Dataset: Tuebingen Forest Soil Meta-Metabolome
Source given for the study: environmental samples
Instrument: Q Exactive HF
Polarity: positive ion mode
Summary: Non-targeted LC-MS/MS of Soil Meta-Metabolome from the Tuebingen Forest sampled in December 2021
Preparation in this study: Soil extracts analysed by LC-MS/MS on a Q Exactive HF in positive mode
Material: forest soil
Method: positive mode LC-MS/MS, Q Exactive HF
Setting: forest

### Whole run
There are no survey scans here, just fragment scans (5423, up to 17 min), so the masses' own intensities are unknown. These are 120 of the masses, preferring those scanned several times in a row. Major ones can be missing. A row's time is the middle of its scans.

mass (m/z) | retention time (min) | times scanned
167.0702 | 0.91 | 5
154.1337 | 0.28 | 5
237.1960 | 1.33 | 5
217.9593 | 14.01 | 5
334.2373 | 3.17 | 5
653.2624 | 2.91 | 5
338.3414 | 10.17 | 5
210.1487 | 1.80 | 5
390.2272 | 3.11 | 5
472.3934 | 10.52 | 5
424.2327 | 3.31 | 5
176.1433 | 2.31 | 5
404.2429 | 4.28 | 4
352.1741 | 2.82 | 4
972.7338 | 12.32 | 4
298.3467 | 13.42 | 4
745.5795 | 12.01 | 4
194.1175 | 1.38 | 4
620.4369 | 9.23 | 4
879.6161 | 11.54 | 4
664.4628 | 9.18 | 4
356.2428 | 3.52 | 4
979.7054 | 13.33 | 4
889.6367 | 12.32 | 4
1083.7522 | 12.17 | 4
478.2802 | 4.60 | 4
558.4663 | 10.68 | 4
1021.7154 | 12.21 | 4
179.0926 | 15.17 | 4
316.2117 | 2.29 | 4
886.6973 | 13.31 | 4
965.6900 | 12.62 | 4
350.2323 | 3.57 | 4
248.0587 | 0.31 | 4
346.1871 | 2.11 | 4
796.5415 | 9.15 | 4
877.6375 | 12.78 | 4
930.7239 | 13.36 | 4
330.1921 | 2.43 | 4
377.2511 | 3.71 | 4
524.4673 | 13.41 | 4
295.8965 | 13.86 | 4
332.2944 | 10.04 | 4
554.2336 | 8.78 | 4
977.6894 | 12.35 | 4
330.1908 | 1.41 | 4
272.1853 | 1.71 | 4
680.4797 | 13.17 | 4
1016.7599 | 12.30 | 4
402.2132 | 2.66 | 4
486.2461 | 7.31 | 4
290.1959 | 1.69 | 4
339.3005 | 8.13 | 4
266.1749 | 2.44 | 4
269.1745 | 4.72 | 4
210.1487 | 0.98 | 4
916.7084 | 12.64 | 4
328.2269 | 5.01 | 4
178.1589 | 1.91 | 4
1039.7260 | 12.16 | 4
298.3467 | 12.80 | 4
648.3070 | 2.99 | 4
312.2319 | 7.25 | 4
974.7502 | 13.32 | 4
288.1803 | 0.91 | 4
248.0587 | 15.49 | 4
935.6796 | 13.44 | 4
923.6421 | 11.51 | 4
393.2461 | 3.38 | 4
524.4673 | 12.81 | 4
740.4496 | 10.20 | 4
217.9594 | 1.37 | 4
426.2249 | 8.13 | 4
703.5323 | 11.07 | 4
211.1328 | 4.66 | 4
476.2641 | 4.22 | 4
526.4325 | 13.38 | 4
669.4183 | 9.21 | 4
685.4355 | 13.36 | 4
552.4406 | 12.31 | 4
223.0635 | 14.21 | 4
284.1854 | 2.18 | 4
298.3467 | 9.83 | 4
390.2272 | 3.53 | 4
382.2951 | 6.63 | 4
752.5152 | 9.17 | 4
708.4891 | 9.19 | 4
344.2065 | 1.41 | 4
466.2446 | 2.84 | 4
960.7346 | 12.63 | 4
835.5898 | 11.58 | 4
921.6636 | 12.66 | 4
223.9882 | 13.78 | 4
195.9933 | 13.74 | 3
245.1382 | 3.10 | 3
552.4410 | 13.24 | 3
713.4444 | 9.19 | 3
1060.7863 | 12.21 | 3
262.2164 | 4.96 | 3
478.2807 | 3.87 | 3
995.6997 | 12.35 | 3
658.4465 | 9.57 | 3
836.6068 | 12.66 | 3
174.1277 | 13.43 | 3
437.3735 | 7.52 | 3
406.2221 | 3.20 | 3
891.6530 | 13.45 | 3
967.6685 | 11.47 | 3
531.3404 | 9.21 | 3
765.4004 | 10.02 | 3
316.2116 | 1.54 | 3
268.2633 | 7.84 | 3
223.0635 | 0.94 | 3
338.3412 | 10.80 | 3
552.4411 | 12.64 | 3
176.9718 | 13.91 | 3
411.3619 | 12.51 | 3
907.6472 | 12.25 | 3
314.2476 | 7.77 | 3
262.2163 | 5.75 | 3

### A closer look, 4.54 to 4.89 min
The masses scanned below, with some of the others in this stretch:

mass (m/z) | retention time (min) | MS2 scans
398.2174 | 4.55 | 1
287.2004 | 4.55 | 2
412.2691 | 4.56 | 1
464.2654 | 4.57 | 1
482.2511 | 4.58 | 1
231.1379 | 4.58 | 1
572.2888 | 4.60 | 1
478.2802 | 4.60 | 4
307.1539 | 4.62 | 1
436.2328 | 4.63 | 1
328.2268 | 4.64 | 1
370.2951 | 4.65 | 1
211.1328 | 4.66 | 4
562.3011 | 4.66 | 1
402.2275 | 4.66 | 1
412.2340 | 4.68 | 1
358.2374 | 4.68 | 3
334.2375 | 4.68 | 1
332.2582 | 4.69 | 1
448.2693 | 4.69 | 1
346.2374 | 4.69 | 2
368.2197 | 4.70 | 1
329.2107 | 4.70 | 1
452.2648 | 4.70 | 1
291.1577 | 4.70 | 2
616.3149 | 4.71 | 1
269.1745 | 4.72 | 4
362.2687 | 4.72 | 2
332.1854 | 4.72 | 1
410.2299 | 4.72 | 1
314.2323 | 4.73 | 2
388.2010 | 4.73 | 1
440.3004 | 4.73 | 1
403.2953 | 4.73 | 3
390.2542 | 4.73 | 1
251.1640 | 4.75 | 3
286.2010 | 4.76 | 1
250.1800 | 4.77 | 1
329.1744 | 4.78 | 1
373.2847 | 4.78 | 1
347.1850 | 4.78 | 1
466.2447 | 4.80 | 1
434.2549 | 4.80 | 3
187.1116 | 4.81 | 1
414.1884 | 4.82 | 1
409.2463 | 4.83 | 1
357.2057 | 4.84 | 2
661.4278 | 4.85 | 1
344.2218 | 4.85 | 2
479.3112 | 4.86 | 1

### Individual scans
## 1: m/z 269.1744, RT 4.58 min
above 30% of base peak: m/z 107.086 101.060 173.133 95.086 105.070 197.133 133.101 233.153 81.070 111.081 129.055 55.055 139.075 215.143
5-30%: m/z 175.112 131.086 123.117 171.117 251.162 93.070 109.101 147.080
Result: Ion formula C15H25O4+; adduct and structure open.
Fragment ions:
- 55.055: C4H7+
- 81.070: C6H9+
- 93.070: C7H9+
- 95.086: C7H11+
- 101.060: C5H9O2+
- 105.070: C8H9+
- 107.086: C8H11+
- 109.101: C8H13+
- 111.081: C7H11O+
- 129.055: C6H9O3+
- 139.075: C8H11O2+
- 147.080: C10H11O+
- 175.112: C12H15O+
- 197.133: C15H17+
- 215.143: C15H19O+
- 233.153: C15H21O2+

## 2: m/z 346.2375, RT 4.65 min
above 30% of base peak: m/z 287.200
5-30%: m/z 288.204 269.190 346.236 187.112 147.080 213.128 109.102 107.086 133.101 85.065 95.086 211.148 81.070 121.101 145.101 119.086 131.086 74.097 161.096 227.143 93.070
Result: Ion formula C21H32NO3+; adduct and structure open.
Fragment ions:
- 74.097: C4H12N+
- 81.070: C6H9+
- 85.065: C5H9O+
- 93.070: C7H9+
- 95.086: C7H11+
- 107.086: C8H11+
- 109.102: C8H13+
- 119.086: C9H11+
- 147.080: C10H11O+
- 161.096: C11H13O+
- 187.112: C13H15O+
- 211.148: C16H19+
- 213.128: C15H17O+
- 227.143: C16H19O+
- 269.190: C19H25O+
- 287.200: C19H27O2+
- 346.236: precursor

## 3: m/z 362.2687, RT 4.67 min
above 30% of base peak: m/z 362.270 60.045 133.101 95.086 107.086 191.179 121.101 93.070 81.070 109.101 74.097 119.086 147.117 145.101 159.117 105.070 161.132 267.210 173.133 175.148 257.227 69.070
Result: Ion formula C22H36NO3+; adduct and structure open.
Fragment ions:
- 60.045: C2H6NO+
- 69.070: C5H9+
- 74.097: C4H12N+
- 81.070: C6H9+
- 93.070: C7H9+
- 95.086: C7H11+
- 105.070: C8H9+
- 107.086: C8H11+
- 109.101: C8H13+
- 119.086: C9H11+
- 161.132: C12H17+
- 175.148: C13H19+
- 191.179: C14H23+
- 257.227: C19H29+
- 267.210: C20H27+
- 362.270: precursor

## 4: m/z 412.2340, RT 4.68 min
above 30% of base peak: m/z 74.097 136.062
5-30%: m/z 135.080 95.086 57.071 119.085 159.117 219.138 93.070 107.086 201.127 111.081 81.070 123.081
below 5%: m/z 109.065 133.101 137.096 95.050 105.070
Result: Low-mass fragments fit 135.080 C9H11O+, 123.081 C8H11O+, 119.085 C9H11+, 111.081 C7H11O+, 107.086 C8H11+, 95.086 C7H11+, 93.070 C7H9+, 81.070 C6H9+, 74.097 C4H12N+.

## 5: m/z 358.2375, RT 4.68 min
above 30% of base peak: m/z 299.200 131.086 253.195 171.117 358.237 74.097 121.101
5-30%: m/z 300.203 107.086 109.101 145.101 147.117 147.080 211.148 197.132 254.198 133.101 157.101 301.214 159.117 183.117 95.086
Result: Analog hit: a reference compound | C=CC1(C)C=C2C(O)CC3C(C)(C(=O)O)CCCC3(C)C2CC1 | [M+CH3CN+H]+ | delta -2.0157 | -H2. So [M+CH3CN+H]+ of C20H28O3. Treat the relationship as a lead only.
Fragment ions:
- 95.086: C7H11+
- 107.086: C8H11+
- 109.101: C8H13+
- 183.117: C14H15+
- 197.132: C15H17+
- 211.148: C16H19+
- 253.195: C19H25+
- 299.200: C20H27O2+
- 358.237: precursor

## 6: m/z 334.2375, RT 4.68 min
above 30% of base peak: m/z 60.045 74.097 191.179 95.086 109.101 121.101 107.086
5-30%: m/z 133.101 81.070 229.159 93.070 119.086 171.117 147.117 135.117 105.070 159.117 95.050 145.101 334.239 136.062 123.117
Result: Ion formula C20H32NO3+; adduct and structure open.
Fragment ions:
- 60.045: C2H6NO+
- 74.097: C4H12N+
- 81.070: C6H9+
- 93.070: C7H9+
- 95.050: C6H7O+
- 95.086: C7H11+
- 105.070: C8H9+
- 107.086: C8H11+
- 109.101: C8H13+
- 119.086: C9H11+
- 191.179: C14H23+
- 229.159: C16H21O+
- 334.239: precursor

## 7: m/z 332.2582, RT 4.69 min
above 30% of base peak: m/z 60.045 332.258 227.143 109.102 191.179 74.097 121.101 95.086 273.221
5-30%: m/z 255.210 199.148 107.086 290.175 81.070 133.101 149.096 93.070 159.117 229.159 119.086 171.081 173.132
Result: C21H34NO2+; most likely C21H33NO2 as [M+H]+. No structure assigned. A better scan would help confirm this.
Fragment ions:
- 60.045: C2H6NO+
- 74.097: C4H12N+
- 81.070: C6H9+
- 93.070: C7H9+
- 95.086: C7H11+
- 107.086: C8H11+
- 109.102: C8H13+
- 119.086: C9H11+
- 149.096: C10H13O+
- 171.081: C12H11O+
- 191.179: C14H23+
- 199.148: C15H19+
- 229.159: C16H21O+
- 255.210: C19H27+
- 273.221: C19H29O+
- 332.258: precursor
Ranked candidates for C21H33NO2 [M+H]+:
- C=C1CC23CCC4C(C)(NC(C)=O)CCCC4(C)C2CCC1(O)C3, p=0.30
- other, p=0.70

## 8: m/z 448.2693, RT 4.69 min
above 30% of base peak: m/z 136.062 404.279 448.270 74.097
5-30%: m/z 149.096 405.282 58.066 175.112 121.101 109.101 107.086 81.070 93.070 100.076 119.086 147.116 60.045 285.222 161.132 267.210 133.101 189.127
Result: Low-mass fragments fit 149.096 C10H13O+, 119.086 C9H11+, 109.101 C8H13+, 107.086 C8H11+, 100.076 C5H10NO+, 93.070 C7H9+, 81.070 C6H9+.

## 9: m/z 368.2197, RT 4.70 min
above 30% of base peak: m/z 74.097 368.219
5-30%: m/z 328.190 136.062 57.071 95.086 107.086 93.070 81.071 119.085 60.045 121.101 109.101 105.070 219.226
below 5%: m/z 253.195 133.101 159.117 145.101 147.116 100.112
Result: Ion formula C21H31NNaO3+; adduct and structure open. This ion alone may not settle the call.
Fragment ions:
- 57.071: C4H9+
- 60.045: C2H6NO+
- 74.097: C4H12N+
- 81.071: C6H9+
- 93.070: C7H9+
- 95.086: C7H11+
- 100.112: C6H14N+
- 105.070: C8H9+
- 107.086: C8H11+
- 109.101: C8H13+
- 119.085: C9H11+
- 253.195: C19H25+
- 328.190: C18H27NNaO3+
- 368.219: precursor

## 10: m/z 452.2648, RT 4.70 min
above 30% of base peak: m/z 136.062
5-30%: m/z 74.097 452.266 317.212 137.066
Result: Unknown.

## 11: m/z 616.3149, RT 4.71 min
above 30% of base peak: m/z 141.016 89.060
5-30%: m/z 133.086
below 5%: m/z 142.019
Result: Low-mass fragments fit 89.060 C4H9O2+.

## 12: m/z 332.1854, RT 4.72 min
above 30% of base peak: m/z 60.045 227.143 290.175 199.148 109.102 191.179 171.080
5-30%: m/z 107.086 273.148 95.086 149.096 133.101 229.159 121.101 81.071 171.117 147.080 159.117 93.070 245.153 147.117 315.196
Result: Ion formula C19H26NO4+; adduct and structure open.
Fragment ions:
- 60.045: C2H6NO+
- 81.071: C6H9+
- 93.070: C7H9+
- 95.086: C7H11+
- 107.086: C8H11+
- 109.102: C8H13+
- 147.080: C10H11O+
- 149.096: C10H13O+
- 171.080: C12H11O+
- 191.179: C14H23+
- 199.148: C15H19+
- 227.143: C16H19O+
- 229.159: C16H21O+
- 245.153: C16H21O2+
- 290.175: C17H24NO3+

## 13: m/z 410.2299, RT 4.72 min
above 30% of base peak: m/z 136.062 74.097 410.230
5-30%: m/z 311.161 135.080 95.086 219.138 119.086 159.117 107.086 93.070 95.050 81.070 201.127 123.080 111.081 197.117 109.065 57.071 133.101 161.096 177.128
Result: Low-mass fragments fit 135.080 C9H11O+, 123.080 C8H11O+, 119.086 C9H11+, 111.081 C7H11O+, 109.065 C7H9O+, 107.086 C8H11+, 95.086 C7H11+, 95.050 C6H7O+, 93.070 C7H9+, 81.070 C6H9+.

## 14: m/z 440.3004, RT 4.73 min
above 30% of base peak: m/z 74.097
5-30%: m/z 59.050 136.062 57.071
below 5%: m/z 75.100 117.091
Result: Ion formula C24H42NO6+; adduct and structure open.
Fragment ions:
- 57.071: C4H9+
- 59.050: C3H7O+
- 74.097: C4H12N+
- 117.091: C6H13O2+

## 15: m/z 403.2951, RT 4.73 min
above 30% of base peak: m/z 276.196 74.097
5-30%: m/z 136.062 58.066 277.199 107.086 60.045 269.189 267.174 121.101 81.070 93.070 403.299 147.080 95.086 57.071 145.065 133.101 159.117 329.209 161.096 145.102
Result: Ion formula C24H39N2O3+; adduct and structure open. This ion alone may not settle the call.
Fragment ions:
- 57.071: C4H9+
- 58.066: C3H8N+
- 60.045: C2H6NO+
- 74.097: C4H12N+
- 81.070: C6H9+
- 93.070: C7H9+
- 95.086: C7H11+
- 107.086: C8H11+
- 145.065: C10H9O+
- 147.080: C10H11O+
- 161.096: C11H13O+
- 276.196: C17H26NO2+
- 403.299: precursor

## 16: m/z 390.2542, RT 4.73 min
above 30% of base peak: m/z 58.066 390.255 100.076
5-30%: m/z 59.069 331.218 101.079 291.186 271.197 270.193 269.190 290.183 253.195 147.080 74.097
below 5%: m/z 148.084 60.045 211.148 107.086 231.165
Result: Low-mass fragments fit 147.080 C10H11O+, 100.076 C5H10NO+.

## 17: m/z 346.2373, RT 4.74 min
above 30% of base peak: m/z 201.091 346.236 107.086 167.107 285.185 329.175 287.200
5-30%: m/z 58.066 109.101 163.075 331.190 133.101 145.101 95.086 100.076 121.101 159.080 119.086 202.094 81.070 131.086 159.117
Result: Formula candidates: C21H32NO3+ 0.72. The first would be C21H31NO3 as [M+H]+. Under C21H32NO3+: fragment formulas: 287.200 C19H27O2+, 285.185 C19H25O2+, 201.091 C13H13O2+, 167.107 C10H15O2+, 163.075 C10H11O2+, 159.080 C11H11O+, 119.086 C9H11+, 109.101 C8H13+, 107.086 C8H11+, 100.076 C5H10NO+, 95.086 C7H11+, 81.070 C6H9+, 58.066 C3H8N+.

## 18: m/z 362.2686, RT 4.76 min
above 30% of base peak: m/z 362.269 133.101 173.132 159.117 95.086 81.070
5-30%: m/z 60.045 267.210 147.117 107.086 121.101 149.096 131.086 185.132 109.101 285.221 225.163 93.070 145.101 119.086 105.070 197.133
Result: Ion formula C22H36NO3+; adduct and structure open.
Fragment ions:
- 60.045: C2H6NO+
- 81.070: C6H9+
- 93.070: C7H9+
- 95.086: C7H11+
- 105.070: C8H9+
- 107.086: C8H11+
- 109.101: C8H13+
- 119.086: C9H11+
- 149.096: C10H13O+
- 185.132: C14H17+
- 197.133: C15H17+
- 267.210: C20H27+
- 285.221: C20H29O+
- 362.269: precursor

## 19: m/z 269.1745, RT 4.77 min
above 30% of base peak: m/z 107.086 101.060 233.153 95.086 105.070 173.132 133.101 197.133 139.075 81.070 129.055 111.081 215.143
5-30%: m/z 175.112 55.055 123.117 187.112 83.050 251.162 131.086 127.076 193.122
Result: Ion formula C15H25O4+; adduct and structure open.
Fragment ions:
- 55.055: C4H7+
- 81.070: C6H9+
- 83.050: C5H7O+
- 95.086: C7H11+
- 101.060: C5H9O2+
- 105.070: C8H9+
- 107.086: C8H11+
- 111.081: C7H11O+
- 127.076: C7H11O2+
- 129.055: C6H9O3+
- 139.075: C8H11O2+
- 175.112: C12H15O+
- 187.112: C13H15O+
- 193.122: C12H17O2+
- 197.133: C15H17+
- 215.143: C15H19O+
- 233.153: C15H21O2+

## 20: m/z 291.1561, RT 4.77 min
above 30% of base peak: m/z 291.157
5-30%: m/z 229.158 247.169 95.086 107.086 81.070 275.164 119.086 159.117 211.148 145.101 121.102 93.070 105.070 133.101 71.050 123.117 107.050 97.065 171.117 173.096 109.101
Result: Ion formula C15H24NaO4+; adduct and structure open. This ion alone may not settle the call.
Fragment ions:
- 71.050: C4H7O+
- 81.070: C6H9+
- 93.070: C7H9+
- 95.086: C7H11+
- 97.065: C6H9O+
- 105.070: C8H9+
- 107.050: C7H7O+
- 107.086: C8H11+
- 109.101: C8H13+
- 119.086: C9H11+
- 173.096: C12H13O+
- 291.157: precursor

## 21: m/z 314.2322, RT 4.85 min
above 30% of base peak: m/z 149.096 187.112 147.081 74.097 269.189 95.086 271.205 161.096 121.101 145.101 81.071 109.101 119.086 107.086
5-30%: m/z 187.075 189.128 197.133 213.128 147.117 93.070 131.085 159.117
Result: Best ion formula, uncertain: C17H32NO4+.
Fragment ions:
- 81.071: C6H9+
- 93.070: C7H9+
- 95.086: C7H11+
- 107.086: C8H11+
- 109.101: C8H13+
- 119.086: C9H11+
- 147.081: C10H11O+
- 149.096: C10H13O+
- 161.096: C11H13O+
- 197.133: C15H17+

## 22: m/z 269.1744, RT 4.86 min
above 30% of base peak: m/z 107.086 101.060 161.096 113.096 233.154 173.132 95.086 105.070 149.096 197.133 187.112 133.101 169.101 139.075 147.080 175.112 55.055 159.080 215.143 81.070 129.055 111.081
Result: Ion formula C15H25O4+; adduct and structure open.
Fragment ions:
- 55.055: C4H7+
- 81.070: C6H9+
- 95.086: C7H11+
- 101.060: C5H9O2+
- 105.070: C8H9+
- 107.086: C8H11+
- 111.081: C7H11O+
- 113.096: C7H13O+
- 129.055: C6H9O3+
- 139.075: C8H11O2+
- 147.080: C10H11O+
- 149.096: C10H13O+
- 169.101: C13H13+
- 175.112: C12H15O+
- 187.112: C13H15O+
- 197.133: C15H17+
- 215.143: C15H19O+
- 233.154: C15H21O2+

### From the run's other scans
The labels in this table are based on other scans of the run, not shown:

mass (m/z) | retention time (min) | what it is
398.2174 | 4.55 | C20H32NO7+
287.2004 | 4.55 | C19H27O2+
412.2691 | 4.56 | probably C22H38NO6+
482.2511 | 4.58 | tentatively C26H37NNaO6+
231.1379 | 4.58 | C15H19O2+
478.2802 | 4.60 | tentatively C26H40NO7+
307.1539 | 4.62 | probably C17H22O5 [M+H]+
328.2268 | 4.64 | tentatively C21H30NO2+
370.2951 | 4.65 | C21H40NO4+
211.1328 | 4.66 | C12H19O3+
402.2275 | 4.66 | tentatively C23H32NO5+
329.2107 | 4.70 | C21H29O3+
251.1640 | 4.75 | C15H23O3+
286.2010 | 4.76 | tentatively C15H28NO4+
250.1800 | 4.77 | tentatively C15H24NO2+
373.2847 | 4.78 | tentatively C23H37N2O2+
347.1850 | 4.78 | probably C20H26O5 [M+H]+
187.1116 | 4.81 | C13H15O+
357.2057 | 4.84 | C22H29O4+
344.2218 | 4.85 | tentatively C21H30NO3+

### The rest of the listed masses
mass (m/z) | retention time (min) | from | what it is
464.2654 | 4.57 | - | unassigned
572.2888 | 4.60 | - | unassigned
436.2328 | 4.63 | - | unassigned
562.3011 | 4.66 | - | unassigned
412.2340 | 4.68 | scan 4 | unassigned
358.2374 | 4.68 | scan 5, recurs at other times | probably C20H28O3 [M+CH3CN+H]+ (perhaps background, or a peak's tail)
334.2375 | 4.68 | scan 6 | C20H32NO3+
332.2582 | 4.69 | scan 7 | probably C21H33NO2 [M+H]+
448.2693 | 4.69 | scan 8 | unassigned
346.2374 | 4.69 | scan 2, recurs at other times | C21H32NO3+ (perhaps background, or a peak's tail)
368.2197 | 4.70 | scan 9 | probably C21H31NNaO3+
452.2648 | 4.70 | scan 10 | unassigned
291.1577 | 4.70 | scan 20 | probably C15H24NaO4+
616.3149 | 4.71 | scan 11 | unassigned
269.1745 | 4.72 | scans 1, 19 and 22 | C15H25O4+
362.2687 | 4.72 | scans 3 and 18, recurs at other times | C22H36NO3+ (perhaps background, or a peak's tail)
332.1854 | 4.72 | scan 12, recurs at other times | C19H26NO4+ (perhaps background, or a peak's tail)
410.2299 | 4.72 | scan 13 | unassigned
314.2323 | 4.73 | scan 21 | tentatively C17H32NO4+
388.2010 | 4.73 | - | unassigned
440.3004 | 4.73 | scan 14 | C24H42NO6+
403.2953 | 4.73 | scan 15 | probably C24H39N2O3+
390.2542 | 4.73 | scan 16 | unassigned
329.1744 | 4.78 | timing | probably [M+H-H2O]+ of the molecule that gives 347.1850 (C20H26O5)
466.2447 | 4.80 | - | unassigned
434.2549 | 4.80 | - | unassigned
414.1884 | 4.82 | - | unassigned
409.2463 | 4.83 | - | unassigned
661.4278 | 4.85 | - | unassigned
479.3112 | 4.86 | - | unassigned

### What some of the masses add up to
- At 4.78 min, 2 masses probably come from one molecule, C20H26O5: 347.1850 [M+H]+ and 329.1744 [M+H-H2O]+.